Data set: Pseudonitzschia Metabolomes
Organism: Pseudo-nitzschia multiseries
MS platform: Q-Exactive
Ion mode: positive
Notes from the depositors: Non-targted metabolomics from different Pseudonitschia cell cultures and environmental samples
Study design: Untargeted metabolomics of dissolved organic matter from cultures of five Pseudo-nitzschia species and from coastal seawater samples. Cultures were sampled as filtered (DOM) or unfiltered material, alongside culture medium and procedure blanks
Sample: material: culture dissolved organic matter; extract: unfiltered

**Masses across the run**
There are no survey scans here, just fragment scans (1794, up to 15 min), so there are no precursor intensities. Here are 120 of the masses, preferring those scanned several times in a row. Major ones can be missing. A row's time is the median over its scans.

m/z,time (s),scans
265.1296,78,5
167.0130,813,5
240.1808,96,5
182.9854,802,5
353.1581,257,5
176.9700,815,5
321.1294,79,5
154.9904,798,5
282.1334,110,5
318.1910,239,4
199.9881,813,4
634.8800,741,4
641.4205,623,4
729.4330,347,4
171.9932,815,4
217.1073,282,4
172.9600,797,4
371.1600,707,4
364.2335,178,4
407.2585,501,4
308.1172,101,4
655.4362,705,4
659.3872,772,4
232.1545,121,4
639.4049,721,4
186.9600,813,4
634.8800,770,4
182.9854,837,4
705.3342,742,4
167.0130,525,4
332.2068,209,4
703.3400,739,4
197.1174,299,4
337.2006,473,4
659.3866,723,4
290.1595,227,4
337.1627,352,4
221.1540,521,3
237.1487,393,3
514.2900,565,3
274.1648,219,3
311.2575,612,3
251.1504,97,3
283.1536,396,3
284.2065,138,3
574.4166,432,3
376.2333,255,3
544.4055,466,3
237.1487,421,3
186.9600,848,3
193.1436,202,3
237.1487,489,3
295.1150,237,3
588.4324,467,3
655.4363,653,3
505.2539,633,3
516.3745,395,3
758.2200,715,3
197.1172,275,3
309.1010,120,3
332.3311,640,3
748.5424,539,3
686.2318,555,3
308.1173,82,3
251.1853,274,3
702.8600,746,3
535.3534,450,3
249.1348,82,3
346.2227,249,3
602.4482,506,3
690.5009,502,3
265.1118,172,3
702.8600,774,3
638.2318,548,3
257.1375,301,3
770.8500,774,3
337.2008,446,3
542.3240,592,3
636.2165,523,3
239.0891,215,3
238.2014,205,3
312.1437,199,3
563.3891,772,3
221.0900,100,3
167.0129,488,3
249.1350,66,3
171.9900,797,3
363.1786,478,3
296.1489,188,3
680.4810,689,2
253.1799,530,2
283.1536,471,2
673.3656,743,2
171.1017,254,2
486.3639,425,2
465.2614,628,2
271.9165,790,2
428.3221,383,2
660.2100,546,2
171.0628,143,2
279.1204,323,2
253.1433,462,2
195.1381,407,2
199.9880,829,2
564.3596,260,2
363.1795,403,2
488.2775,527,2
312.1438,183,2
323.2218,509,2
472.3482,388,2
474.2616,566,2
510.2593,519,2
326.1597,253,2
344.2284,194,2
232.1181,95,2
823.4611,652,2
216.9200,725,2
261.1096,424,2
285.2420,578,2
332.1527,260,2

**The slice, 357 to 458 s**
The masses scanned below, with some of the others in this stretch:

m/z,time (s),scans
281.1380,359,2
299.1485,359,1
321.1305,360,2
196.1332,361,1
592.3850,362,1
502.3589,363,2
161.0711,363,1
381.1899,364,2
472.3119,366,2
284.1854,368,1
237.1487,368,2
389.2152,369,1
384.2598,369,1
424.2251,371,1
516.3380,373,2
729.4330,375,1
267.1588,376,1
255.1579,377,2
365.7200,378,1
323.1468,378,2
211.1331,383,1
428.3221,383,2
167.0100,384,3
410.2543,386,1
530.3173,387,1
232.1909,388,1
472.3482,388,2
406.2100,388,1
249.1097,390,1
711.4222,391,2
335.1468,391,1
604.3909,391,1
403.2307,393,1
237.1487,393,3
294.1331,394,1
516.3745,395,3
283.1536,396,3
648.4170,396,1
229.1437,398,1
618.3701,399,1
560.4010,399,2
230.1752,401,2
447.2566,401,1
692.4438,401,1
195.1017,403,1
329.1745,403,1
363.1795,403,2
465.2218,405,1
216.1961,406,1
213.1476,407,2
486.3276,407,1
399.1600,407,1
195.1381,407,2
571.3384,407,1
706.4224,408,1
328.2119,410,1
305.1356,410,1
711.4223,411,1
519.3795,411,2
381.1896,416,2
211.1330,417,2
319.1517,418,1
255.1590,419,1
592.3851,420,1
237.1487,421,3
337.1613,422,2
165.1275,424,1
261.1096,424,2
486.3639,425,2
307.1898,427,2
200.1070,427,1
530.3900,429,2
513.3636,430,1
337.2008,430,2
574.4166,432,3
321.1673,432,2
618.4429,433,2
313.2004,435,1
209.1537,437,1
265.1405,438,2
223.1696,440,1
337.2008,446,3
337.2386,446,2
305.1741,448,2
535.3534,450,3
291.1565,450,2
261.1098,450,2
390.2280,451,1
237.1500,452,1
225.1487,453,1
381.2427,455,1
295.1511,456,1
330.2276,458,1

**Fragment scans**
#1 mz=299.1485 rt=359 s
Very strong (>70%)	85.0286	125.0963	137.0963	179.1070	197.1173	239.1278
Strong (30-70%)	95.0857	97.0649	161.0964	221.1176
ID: Ion C15H23O6+, likely [M+H]+ of C15H22O6; structure open.
Annotated peaks: 85.0286 C4H5O2+; 95.0857 C7H11+; 97.0649 C6H9O+; 125.0963 C8H13O+; 137.0963 C9H13O+; 161.0964 C11H13O+; 179.1070 C11H15O2+; 197.1173 C11H17O3+; 221.1176 C13H17O3+ (loss of C2H6O3); 239.1278 C13H19O4+ (loss of C2H4O2)

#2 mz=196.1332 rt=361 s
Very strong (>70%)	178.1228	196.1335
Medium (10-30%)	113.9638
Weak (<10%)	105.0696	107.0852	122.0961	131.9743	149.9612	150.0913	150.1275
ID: Composition C11H18NO2+; not identified further.
Annotated peaks: 150.0913 C9H12NO+ (loss of C2H6O); 178.1228 C11H16NO+ (loss of H2O); 196.1335 C11H18NO2+ precursor

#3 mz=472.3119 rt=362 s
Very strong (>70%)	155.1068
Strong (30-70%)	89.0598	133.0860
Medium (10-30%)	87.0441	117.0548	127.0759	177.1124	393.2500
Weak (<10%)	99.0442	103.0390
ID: Ion C21H46NO10+, likely [M+NH4]+ of C21H42O10; structure open.
Annotated peaks: 87.0441 C4H7O2+; 89.0598 C4H9O2+; 99.0442 C5H7O2+; 103.0390 C4H7O3+; 117.0548 C5H9O3+; 127.0759 C7H11O2+; 133.0860 C6H13O3+; 155.1068 C9H15O2+; 177.1124 C8H17O4+; 393.2500 C19H37O8+

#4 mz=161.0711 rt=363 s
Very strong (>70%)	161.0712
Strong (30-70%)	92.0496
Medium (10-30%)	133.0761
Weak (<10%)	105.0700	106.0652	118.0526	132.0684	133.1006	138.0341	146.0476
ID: Ion C9H9N2O+, likely [M+H]+ of C9H8N2O; structure open.
Annotated peaks: 92.0496 C6H6N+ (loss of C3H3NO); 106.0652 C7H8N+ (loss of C2HNO); 132.0684 C8H8N2+•; 133.0761 C8H9N2+ (loss of CO); 161.0712 C9H9N2O+ precursor

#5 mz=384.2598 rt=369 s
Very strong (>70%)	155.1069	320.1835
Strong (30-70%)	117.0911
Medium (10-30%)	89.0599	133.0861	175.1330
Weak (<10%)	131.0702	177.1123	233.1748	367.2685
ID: Ion C17H38NO8+, likely [M+NH4]+ of C17H34O8; structure open. A better scan would help confirm this.
Annotated peaks: 89.0599 C4H9O2+; 117.0911 C6H13O2+; 131.0702 C6H11O3+; 133.0861 C6H13O3+; 155.1069 C9H15O2+; 175.1330 C9H19O3+; 177.1123 C8H17O4+; 233.1748 C12H25O4+

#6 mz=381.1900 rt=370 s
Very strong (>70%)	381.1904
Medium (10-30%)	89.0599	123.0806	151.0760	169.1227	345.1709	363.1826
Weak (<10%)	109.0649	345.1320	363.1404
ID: Best ion formula, uncertain: C20H29O7+.
Annotated peaks: 89.0599 C4H9O2+; 109.0649 C7H9O+; 123.0806 C8H11O+; 151.0760 C9H11O2+; 169.1227 C10H17O2+; 345.1709 C20H25O5+ (loss of 2 H2O); 381.1904 C20H29O7+ precursor

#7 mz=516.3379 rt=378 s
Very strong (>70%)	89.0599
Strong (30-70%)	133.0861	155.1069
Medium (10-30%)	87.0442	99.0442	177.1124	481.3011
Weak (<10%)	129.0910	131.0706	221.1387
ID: Ion C23H50NO11+, likely [M+NH4]+ of C23H46O11; structure open.
Annotated peaks: 87.0442 C4H7O2+; 89.0599 C4H9O2+; 99.0442 C5H7O2+; 131.0706 C6H11O3+; 133.0861 C6H13O3+; 155.1069 C9H15O2+; 177.1124 C8H17O4+; 481.3011 C23H45O10+ (loss of H2O + NH3)

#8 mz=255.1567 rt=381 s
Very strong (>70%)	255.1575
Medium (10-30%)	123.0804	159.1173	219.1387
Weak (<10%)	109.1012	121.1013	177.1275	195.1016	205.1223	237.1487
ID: Composition C12H24NaO4+; not identified further. This ion alone may not settle the call.
Annotated peaks: 109.1012 C8H13+; 121.1013 C9H13+; 123.0804 C8H11O+; 159.1173 C12H15+; 177.1275 C12H17O+; 255.1575 C12H24NaO4+ precursor

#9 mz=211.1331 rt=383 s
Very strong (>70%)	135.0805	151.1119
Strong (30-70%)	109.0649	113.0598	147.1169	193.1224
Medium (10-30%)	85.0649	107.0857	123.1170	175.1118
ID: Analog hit: Methyl jasmonate | CCC=CCC1C(=O)CCC1CC(=O)OC | [M+H]+ | delta -14.0157 | -CH2. Formula C12H18O3, [M+H]+. The formula is firmer than the structure.
Annotated peaks: 85.0649 C5H9O+; 107.0857 C8H11+; 109.0649 C7H9O+; 123.1170 C9H15+ (loss of C3H4O3); 135.0805 C9H11O+ (loss of C3H8O2); 147.1169 C11H15+ (loss of CH2O2 + H2O); 151.1119 C10H15O+ (loss of C2H4O2); 175.1118 C12H15O+ (loss of 2 H2O); 193.1224 C12H17O2+ (loss of H2O)

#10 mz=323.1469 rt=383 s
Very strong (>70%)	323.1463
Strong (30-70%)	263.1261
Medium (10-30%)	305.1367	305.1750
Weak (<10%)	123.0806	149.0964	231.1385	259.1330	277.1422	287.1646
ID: Best ion formula, uncertain: C15H24NaO6+. A better scan would help confirm this.
Annotated peaks: 123.0806 C8H11O+; 149.0964 C10H13O+; 231.1385 C15H19O2+; 263.1261 C13H20NaO4+ (loss of C2H4O2); 277.1422 C14H22NaO4+ (loss of CH2O2); 305.1367 C15H22NaO5+ (loss of H2O); 323.1463 C15H24NaO6+ precursor

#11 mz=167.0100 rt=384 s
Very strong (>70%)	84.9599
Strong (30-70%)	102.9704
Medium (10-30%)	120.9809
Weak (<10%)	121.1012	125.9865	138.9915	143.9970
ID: Reads as calcium adduct ion (CaC3H8N2O2Na+).

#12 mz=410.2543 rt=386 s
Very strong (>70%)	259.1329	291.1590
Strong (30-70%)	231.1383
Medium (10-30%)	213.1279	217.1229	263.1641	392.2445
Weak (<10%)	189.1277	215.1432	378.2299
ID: Composition C22H36NO6+; not identified further.
Annotated peaks: 189.1277 C13H17O+; 213.1279 C15H17O+; 215.1432 C15H19O+; 217.1229 C14H17O2+; 231.1383 C15H19O2+; 263.1641 C16H23O3+; 291.1590 C17H23O4+; 392.2445 C22H34NO5+ (loss of H2O)

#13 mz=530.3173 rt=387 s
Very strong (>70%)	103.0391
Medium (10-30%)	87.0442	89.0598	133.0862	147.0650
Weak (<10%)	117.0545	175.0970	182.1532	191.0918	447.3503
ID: Ion C23H48NO12+, likely [M+NH4]+ of C23H44O12; structure open.
Annotated peaks: 87.0442 C4H7O2+; 89.0598 C4H9O2+; 103.0391 C4H7O3+; 133.0862 C6H13O3+; 147.0650 C6H11O4+; 175.0970 C8H15O4+; 191.0918 C8H15O5+

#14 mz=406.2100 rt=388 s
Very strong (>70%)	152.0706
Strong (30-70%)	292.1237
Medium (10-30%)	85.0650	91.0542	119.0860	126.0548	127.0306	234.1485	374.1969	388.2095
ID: Small ions: 152.0706 C8H10NO2+, 119.0860 C9H11+, 91.0542 C7H7+, 85.0650 C5H9O+.

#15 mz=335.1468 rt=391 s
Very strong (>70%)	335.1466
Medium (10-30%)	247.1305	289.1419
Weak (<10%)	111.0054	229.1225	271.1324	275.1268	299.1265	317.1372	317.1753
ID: Ion C16H24NaO6+, likely [M+Na]+ of C16H24O6; structure open.
Annotated peaks: 111.0054 C3H4NaO3+; 229.1225 C15H17O2+; 247.1305 C13H20NaO3+ (loss of C3H4O3); 275.1268 C14H20NaO4+ (loss of C2H4O2); 289.1419 C15H22NaO4+ (loss of CH2O2); 317.1372 C16H22NaO5+ (loss of H2O); 335.1466 C16H24NaO6+ precursor

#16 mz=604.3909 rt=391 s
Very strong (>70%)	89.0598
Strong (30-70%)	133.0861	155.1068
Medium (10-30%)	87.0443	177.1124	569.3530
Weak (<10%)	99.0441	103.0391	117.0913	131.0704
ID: Ion C27H58NO13+, likely [M+NH4]+ of C27H54O13; structure open.
Annotated peaks: 87.0443 C4H7O2+; 89.0598 C4H9O2+; 99.0441 C5H7O2+; 103.0391 C4H7O3+; 117.0913 C6H13O2+; 131.0704 C6H11O3+; 133.0861 C6H13O3+; 155.1068 C9H15O2+; 177.1124 C8H17O4+; 569.3530 C27H53O12+ (loss of H2O + NH3)

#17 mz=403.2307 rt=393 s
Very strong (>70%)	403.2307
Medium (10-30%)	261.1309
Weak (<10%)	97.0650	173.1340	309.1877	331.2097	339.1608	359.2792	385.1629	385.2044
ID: Ion C18H36NaO8+, likely [M+Na]+ of C18H36O8; structure open.
Annotated peaks: 97.0650 C6H9O+; 261.1309 C10H22NaO6+; 331.2097 C15H32NaO6+ (loss of C3H4O2); 403.2307 C18H36NaO8+ precursor

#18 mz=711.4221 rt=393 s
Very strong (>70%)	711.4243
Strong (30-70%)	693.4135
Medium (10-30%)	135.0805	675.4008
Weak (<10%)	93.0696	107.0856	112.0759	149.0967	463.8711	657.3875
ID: Losses from the precursor: H2O to 693.4135, 2 H2O to 675.4008. Tentative formulas, best first: C40H59N2O9+ 0.59. If right, neutral C40H58N2O9, [M+H]+. If C40H59N2O9+: assigned product ions: 693.4135 C40H57N2O8+, 675.4008 C40H55N2O7+, 149.0967 C10H13O+, 135.0805 C9H11O+, 112.0759 C6H10NO+, 107.0856 C8H11+, 93.0696 C7H9+.

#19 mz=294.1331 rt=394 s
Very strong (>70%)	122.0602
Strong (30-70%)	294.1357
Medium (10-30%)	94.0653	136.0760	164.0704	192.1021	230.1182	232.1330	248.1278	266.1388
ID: Composition C15H20NO5+; not identified further.
Annotated peaks: 94.0653 C6H8N+; 122.0602 C7H8NO+; 136.0760 C8H10NO+; 164.0704 C9H10NO2+; 192.1021 C11H14NO2+; 230.1182 C14H16NO2+ (loss of CH2O2 + H2O); 232.1330 C14H18NO2+ (loss of CH2O3); 248.1278 C14H18NO3+ (loss of CH2O2); 266.1388 C14H20NO4+ (loss of CO); 294.1357 C15H20NO5+ precursor

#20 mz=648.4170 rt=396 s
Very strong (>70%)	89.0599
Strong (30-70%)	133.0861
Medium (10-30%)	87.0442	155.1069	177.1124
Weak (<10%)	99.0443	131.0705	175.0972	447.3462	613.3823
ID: Ion C29H62NO14+, likely [M+NH4]+ of C29H58O14; structure open.
Candidates for C29H58O14 [M+NH4]+, with the chance of each: COC(=O)CCOCCOCCOCCOCCOCCOCCOCCOCCOCCOCCOCCOC(C)C, p=24%; C=CCOCCOCCOCCOCCOCCOCCOCCOCCOCCOCCOCCOCCOCCO, p=20%; CC(C)(C)OC(=O)CCOCCOCCOCCOCCOCCOCCOCCOCCOCCOCCOCCO, p=7%; not listed, p=49%
Annotated peaks: 87.0442 C4H7O2+; 89.0599 C4H9O2+; 99.0443 C5H7O2+; 131.0705 C6H11O3+; 133.0861 C6H13O3+; 155.1069 C9H15O2+; 175.0972 C8H15O4+; 177.1124 C8H17O4+; 613.3823 C29H57O13+ (loss of H2O + NH3)

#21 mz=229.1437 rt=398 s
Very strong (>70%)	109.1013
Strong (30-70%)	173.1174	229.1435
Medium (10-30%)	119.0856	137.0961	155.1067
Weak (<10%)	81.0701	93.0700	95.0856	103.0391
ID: Ion C12H21O4+, likely [M+H]+ of C12H20O4; structure open.
Annotated peaks: 81.0701 C6H9+; 93.0700 C7H9+; 95.0856 C7H11+; 103.0391 C4H7O3+; 109.1013 C8H13+; 119.0856 C9H11+; 137.0961 C9H13O+ (loss of C3H8O3); 155.1067 C9H15O2+ (loss of C3H6O2); 173.1174 C9H17O3+ (loss of C3H4O); 229.1435 C12H21O4+ precursor

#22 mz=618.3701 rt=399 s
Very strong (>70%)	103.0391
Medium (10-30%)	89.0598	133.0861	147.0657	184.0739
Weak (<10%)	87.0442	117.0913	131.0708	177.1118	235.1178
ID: Ion C27H56NO14+, likely [M+NH4]+ of C27H52O14; structure open.
Annotated peaks: 87.0442 C4H7O2+; 89.0598 C4H9O2+; 103.0391 C4H7O3+; 131.0708 C6H11O3+; 133.0861 C6H13O3+; 147.0657 C6H11O4+; 177.1118 C8H17O4+

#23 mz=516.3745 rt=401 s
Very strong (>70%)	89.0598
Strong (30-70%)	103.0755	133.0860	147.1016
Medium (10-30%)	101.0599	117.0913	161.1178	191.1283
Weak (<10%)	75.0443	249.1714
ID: Ion C24H54NO10+, likely [M+NH4]+ of C24H50O10; structure open. Class: Organooxygen compounds.
Annotated peaks: 75.0443 C3H7O2+; 89.0598 C4H9O2+; 101.0599 C5H9O2+; 103.0755 C5H11O2+; 117.0913 C6H13O2+; 133.0860 C6H13O3+; 147.1016 C7H15O3+; 161.1178 C8H17O3+; 191.1283 C9H19O4+

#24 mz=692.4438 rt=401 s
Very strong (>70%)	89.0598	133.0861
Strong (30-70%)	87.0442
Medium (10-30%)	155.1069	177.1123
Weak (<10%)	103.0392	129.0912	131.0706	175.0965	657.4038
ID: Ion C31H66NO15+, likely [M+NH4]+ of C31H62O15; structure open.
Candidates for C31H62O15 [M+NH4]+, with the chance of each: C=CCOCCOCCOCCOCCOCCOCCOCCOCCOCCOCCOCCOCCOCCOCCO, p=26%; CC(C)(C)OC(=O)CCOCCOCCOCCOCCOCCOCCOCCOCCOCCOCCOCCOCCO, p=20%; COC(=O)CCOCCOCCOCCOCCOCCOCCOCCOCCOCCOCCOCCOCCOC(C)C, p=5%; not listed, p=49%
Annotated peaks: 87.0442 C4H7O2+; 89.0598 C4H9O2+; 131.0706 C6H11O3+; 133.0861 C6H13O3+; 155.1069 C9H15O2+; 177.1123 C8H17O4+; 657.4038 C31H61O14+ (loss of H2O + NH3)

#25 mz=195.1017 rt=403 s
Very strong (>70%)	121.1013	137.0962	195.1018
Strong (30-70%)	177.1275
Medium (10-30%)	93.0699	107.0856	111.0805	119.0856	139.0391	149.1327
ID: Ion C11H15O3+, likely [M+H]+ of C11H14O3; structure open.
Annotated peaks: 93.0699 C7H9+; 107.0856 C8H11+ (loss of C3H4O3); 111.0805 C7H11O+ (loss of C4H4O2); 119.0856 C9H11+ (loss of C2H4O3); 121.1013 C9H13+ (loss of C2H2O3); 137.0962 C9H13O+ (loss of C2H2O2); 139.0391 C7H7O3+ (loss of C4H8); 195.1018 C11H15O3+ precursor

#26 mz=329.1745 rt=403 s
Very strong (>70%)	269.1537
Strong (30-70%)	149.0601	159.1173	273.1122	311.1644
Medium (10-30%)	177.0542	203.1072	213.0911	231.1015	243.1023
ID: Composition C20H25O4+; not identified further.
Annotated peaks: 149.0601 C9H9O2+; 159.1173 C12H15+; 177.0542 C10H9O3+; 203.1072 C13H15O2+; 213.0911 C14H13O2+; 231.1015 C14H15O3+ (loss of C6H10O); 243.1023 C15H15O3+ (loss of C5H10O); 269.1537 C18H21O2+ (loss of C2H4O2); 273.1122 C16H17O4+ (loss of C4H8); 311.1644 C20H23O3+ (loss of H2O)

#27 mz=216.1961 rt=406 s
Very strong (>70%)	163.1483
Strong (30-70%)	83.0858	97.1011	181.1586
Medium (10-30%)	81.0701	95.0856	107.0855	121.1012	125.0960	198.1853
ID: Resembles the [M+H]+ spectrum of 3-hydroxylauric acid (CCCCCCCCCC(O)CC(=O)O, m/z 217.1798); the precursor differs by +HN -O. That gives C12H25NO2 ([M+H]+). Likely change: O replaced by NH (such as acid to amide). The link is tentative.
Annotated peaks: 81.0701 C6H9+; 83.0858 C6H11+; 95.0856 C7H11+; 97.1011 C7H13+; 107.0855 C8H11+; 121.1012 C9H13+; 163.1483 C12H19+ (loss of 2 H2O + NH3); 181.1586 C12H21O+ (loss of H2O + NH3); 198.1853 C12H24NO+ (loss of H2O)

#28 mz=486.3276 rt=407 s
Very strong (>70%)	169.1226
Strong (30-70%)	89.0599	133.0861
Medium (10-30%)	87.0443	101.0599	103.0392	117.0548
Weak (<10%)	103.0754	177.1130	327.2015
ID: Ion C22H48NO10+, likely [M+NH4]+ of C22H44O10; structure open.
Annotated peaks: 87.0443 C4H7O2+; 89.0599 C4H9O2+; 101.0599 C5H9O2+; 103.0392 C4H7O3+; 103.0754 C5H11O2+; 117.0548 C5H9O3+; 133.0861 C6H13O3+; 169.1226 C10H17O2+; 177.1130 C8H17O4+; 327.2015 C14H31O8+

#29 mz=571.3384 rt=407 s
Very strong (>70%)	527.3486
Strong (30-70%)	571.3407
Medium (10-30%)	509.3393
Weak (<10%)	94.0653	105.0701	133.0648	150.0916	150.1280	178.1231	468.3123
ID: Ion C32H47N2O7+, likely [M+H]+ of C32H46N2O7; structure open.
Annotated peaks: 94.0653 C6H8N+; 105.0701 C8H9+; 133.0648 C9H9O+; 150.0916 C9H12NO+; 150.1280 C10H16N+; 178.1231 C11H16NO+; 468.3123 C29H42NO4+; 509.3393 C31H45N2O4+ (loss of CH2O3); 527.3486 C31H47N2O5+ (loss of CO2); 571.3407 C32H47N2O7+ precursor

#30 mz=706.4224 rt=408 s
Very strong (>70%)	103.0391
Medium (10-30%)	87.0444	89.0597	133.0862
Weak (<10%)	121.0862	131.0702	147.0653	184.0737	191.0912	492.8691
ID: Ion C31H64NO16+, likely [M+NH4]+ of C31H60O16; structure open.
Candidates for C31H60O16 [M+NH4]+, with the chance of each: COC(=O)COCCOCCOCCOCCOCCOCCOCCOCCOCCOCCOCCOCC(=O)OC(C)(C)C, p=11%; CC(C)(C)OC(=O)CCOCCOCCOCCOCCOCCOCCOCCOCCOCCOCCOCCOCC(=O)O, p=7%; not listed, p=82%
Annotated peaks: 87.0444 C4H7O2+; 89.0597 C4H9O2+; 103.0391 C4H7O3+; 131.0702 C6H11O3+; 133.0862 C6H13O3+; 147.0653 C6H11O4+

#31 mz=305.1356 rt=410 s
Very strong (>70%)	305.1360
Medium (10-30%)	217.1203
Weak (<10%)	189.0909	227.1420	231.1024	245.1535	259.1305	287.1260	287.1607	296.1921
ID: Ion C15H22NaO5+, likely [M+Na]+ of C15H22O5; structure open.
Candidates for C15H22O5 [M+Na]+, with the chance of each: artemisinin, CC1CCC2C(C)C(=O)OC3OC4(C)CCC1C32OO4, p=19%; CC(=O)C1CCC(C)C2CCC3(C)OC(OC=O)C12O3, p=8%; CC1CCC2(O)C(C)(O)C(=O)OC23CC(C)(C)C2OC123, p=4%; not listed, p=69%
Annotated peaks: 189.0909 C12H13O2+; 217.1203 C12H18NaO2+ (loss of C3H4O3); 231.1024 C14H15O3+; 259.1305 C14H20NaO3+ (loss of CH2O2); 287.1260 C15H20NaO4+ (loss of H2O); 305.1360 C15H22NaO5+ precursor

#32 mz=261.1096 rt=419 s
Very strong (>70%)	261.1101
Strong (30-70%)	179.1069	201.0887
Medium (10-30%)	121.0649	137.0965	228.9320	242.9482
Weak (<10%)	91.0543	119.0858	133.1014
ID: Ion C13H18NaO4+, likely [M+Na]+ of C13H18O4; structure open.
Annotated peaks: 91.0543 C7H7+; 119.0858 C9H11+; 121.0649 C8H9O+; 133.1014 C10H13+; 137.0965 C9H13O+; 179.1069 C11H15O2+ (loss of C2H3NaO2); 201.0887 C11H14NaO2+ (loss of C2H4O2); 261.1101 C13H18NaO4+ precursor

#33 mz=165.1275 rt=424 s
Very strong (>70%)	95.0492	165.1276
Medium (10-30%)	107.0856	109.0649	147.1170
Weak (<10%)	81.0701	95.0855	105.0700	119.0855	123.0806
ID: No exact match. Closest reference: Cashmeran, CC1C(C)(C)C2=C(C(=O)CCC2)C1(C)C ([M+H]+ 207.1743), shifted by -42.0470 (-C3H6). Likely C11H16O, observed as [M+H]+. Treat the relationship as a lead only.
Annotated peaks: 81.0701 C6H9+ (loss of C5H8O); 95.0492 C6H7O+ (loss of C5H10); 95.0855 C7H11+ (loss of C4H6O); 105.0700 C8H9+ (loss of C3H8O); 107.0856 C8H11+ (loss of C3H6O); 109.0649 C7H9O+ (loss of C4H8); 119.0855 C9H11+ (loss of C2H6O); 123.0806 C8H11O+ (loss of C3H6); 147.1170 C11H15+ (loss of H2O); 165.1276 C11H17O+ precursor

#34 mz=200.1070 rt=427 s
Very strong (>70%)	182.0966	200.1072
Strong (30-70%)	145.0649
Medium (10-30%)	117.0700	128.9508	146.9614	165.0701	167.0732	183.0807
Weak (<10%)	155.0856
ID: Ion C13H14NO+, likely [M+H]+ of C13H13NO; structure open.
Candidates for C13H13NO [M+H]+, with the chance of each: 2-(1-oxo-3,4-dihydro-2H-naphthalen-2-yl)propanenitrile, CC(C#N)C1CCc2ccccc2C1=O, p=34%; 3-(1-oxo-3,4-dihydro-2H-naphthalen-2-yl)propanenitrile, N#CCCC1CCc2ccccc2C1=O, p=12%; N#CCC1CCCc2ccccc2C1=O, p=5%; 3-(2-methyl-3-oxo-1H-inden-2-yl)propanenitrile, CC1(CCC#N)Cc2ccccc2C1=O, p=5%; not listed, p=44%
Annotated peaks: 117.0700 C9H9+ (loss of C4H5NO); 145.0649 C10H9O+ (loss of C3H5N); 155.0856 C12H11+ (loss of CH3NO); 165.0701 C13H9+ (loss of H2O + NH3); 167.0732 C12H9N+•; 182.0966 C13H12N+ (loss of H2O); 183.0807 C13H11O+ (loss of NH3); 200.1072 C13H14NO+ precursor

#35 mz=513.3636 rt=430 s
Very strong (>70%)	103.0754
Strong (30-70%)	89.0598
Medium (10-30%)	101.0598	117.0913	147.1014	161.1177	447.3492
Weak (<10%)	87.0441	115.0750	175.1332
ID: Ion C25H53O10+, likely [M+H]+ of C25H52O10; structure open.
Annotated peaks: 87.0441 C4H7O2+; 89.0598 C4H9O2+; 101.0598 C5H9O2+; 103.0754 C5H11O2+; 115.0750 C6H11O2+; 117.0913 C6H13O2+; 147.1014 C7H15O3+; 161.1177 C8H17O3+; 175.1332 C9H19O3+

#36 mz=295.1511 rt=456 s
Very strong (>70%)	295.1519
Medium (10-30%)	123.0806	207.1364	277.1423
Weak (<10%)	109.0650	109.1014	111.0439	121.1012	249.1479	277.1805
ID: Best ion formula, uncertain: C14H24NaO5+.
Annotated peaks: 109.0650 C7H9O+; 109.1014 C8H13+; 111.0439 C6H7O2+; 121.1012 C9H13+; 123.0806 C8H11O+; 207.1364 C11H20NaO2+ (loss of C3H4O3); 277.1423 C14H22NaO4+ (loss of H2O); 295.1519 C14H24NaO5+ precursor

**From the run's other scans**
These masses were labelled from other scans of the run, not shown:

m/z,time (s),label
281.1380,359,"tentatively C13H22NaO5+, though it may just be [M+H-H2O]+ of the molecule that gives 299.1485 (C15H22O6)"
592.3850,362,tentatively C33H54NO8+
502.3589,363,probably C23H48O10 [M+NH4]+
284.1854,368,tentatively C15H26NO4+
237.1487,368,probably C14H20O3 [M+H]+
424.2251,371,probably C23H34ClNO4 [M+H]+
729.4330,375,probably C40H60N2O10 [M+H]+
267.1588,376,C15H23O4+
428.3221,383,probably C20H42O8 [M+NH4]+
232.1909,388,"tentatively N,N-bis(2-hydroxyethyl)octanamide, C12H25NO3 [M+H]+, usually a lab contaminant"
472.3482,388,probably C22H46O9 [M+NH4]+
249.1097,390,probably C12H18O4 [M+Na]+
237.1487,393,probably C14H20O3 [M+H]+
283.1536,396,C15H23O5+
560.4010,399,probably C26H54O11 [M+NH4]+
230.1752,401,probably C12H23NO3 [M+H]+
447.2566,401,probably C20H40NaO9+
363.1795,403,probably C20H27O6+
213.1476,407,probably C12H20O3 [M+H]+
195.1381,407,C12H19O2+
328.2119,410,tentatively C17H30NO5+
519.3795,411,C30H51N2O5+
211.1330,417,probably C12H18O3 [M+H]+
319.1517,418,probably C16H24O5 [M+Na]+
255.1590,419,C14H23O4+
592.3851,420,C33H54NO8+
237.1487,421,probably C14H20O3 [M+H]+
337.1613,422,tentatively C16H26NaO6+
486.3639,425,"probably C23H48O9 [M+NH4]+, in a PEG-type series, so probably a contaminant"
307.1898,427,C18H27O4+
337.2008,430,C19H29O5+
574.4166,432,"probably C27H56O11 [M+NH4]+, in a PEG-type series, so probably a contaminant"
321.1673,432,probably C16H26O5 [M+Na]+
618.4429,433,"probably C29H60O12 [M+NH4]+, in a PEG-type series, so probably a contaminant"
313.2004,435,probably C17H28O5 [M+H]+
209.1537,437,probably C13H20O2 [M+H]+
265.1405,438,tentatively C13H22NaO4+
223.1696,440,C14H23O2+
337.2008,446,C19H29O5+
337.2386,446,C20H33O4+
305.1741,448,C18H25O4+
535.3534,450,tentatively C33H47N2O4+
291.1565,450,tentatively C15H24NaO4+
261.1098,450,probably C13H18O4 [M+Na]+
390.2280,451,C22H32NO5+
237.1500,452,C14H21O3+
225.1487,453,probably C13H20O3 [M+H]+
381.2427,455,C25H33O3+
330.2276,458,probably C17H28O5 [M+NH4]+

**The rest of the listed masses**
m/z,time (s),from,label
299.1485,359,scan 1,probably C15H22O6 [M+H]+
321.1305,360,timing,probably [M+Na]+ of the molecule that gives 299.1485 (C15H22O6)
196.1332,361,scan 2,C11H18NO2+
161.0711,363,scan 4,probably C9H8N2O [M+H]+
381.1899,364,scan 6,tentatively C20H29O7+
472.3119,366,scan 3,"probably C21H42O10 [M+NH4]+, in a PEG-type series, so probably a contaminant"
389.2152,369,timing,"probably [M+Na]+ of the molecule that gives 384.2598 (C17H34O8), in a PEG-type series, so probably a contaminant"
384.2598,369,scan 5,"probably C17H34O8 [M+NH4]+, in a PEG-type series, so probably a contaminant"
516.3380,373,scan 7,"probably C23H46O11 [M+NH4]+, in a PEG-type series, so probably a contaminant"
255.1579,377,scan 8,probably C12H24NaO4+
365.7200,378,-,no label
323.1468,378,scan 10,tentatively C15H24NaO6+
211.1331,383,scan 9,probably C12H18O3 [M+H]+
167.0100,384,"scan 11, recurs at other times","probably a calcium adduct ion (perhaps background, or a peak's tail)"
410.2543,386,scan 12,C22H36NO6+
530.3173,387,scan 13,probably C23H44O12 [M+NH4]+
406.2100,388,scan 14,no label
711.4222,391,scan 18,no label
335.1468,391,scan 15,probably C16H24O6 [M+Na]+
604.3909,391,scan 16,"probably C27H54O13 [M+NH4]+, in a PEG-type series, so probably a contaminant"
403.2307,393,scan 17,probably C18H36O8 [M+Na]+
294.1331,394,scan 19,C15H20NO5+
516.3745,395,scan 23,probably C24H50O10 [M+NH4]+
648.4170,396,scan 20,"probably C29H58O14 [M+NH4]+, in a PEG-type series, so probably a contaminant"
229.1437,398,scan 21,probably C12H20O4 [M+H]+
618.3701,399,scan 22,probably C27H52O14 [M+NH4]+
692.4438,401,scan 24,"probably C31H62O15 [M+NH4]+, in a PEG-type series, so probably a contaminant"
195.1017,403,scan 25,probably C11H14O3 [M+H]+
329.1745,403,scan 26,C20H25O4+
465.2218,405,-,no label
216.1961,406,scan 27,probably C12H25NO2 [M+H]+
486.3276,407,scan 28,probably C22H44O10 [M+NH4]+
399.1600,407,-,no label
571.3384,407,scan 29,probably C32H46N2O7 [M+H]+
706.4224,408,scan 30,probably C31H60O16 [M+NH4]+
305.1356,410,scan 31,probably C15H22O5 [M+Na]+
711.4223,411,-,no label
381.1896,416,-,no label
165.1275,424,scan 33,probably C11H16O [M+H]+
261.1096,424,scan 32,probably C13H18O4 [M+Na]+
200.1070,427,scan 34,probably C13H13NO [M+H]+
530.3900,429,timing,probably [M+NH4]+ of the molecule that gives 513.3636 (C25H52O10)
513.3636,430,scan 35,probably C25H52O10 [M+H]+
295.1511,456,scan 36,tentatively C14H24NaO5+

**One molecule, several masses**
- At 359 s, 2 masses probably come from one molecule, C15H22O6: 299.1485 [M+H]+ and 321.1305 [M+Na]+.
- At 369 s, 2 masses probably come from one molecule, C17H34O8, in a PEG-type series, so probably a contaminant: 384.2598 [M+NH4]+ and 389.2152 [M+Na]+.
- At 430 s, 2 masses probably come from one molecule, C25H52O10: 513.3636 [M+H]+ and 530.3900 [M+NH4]+.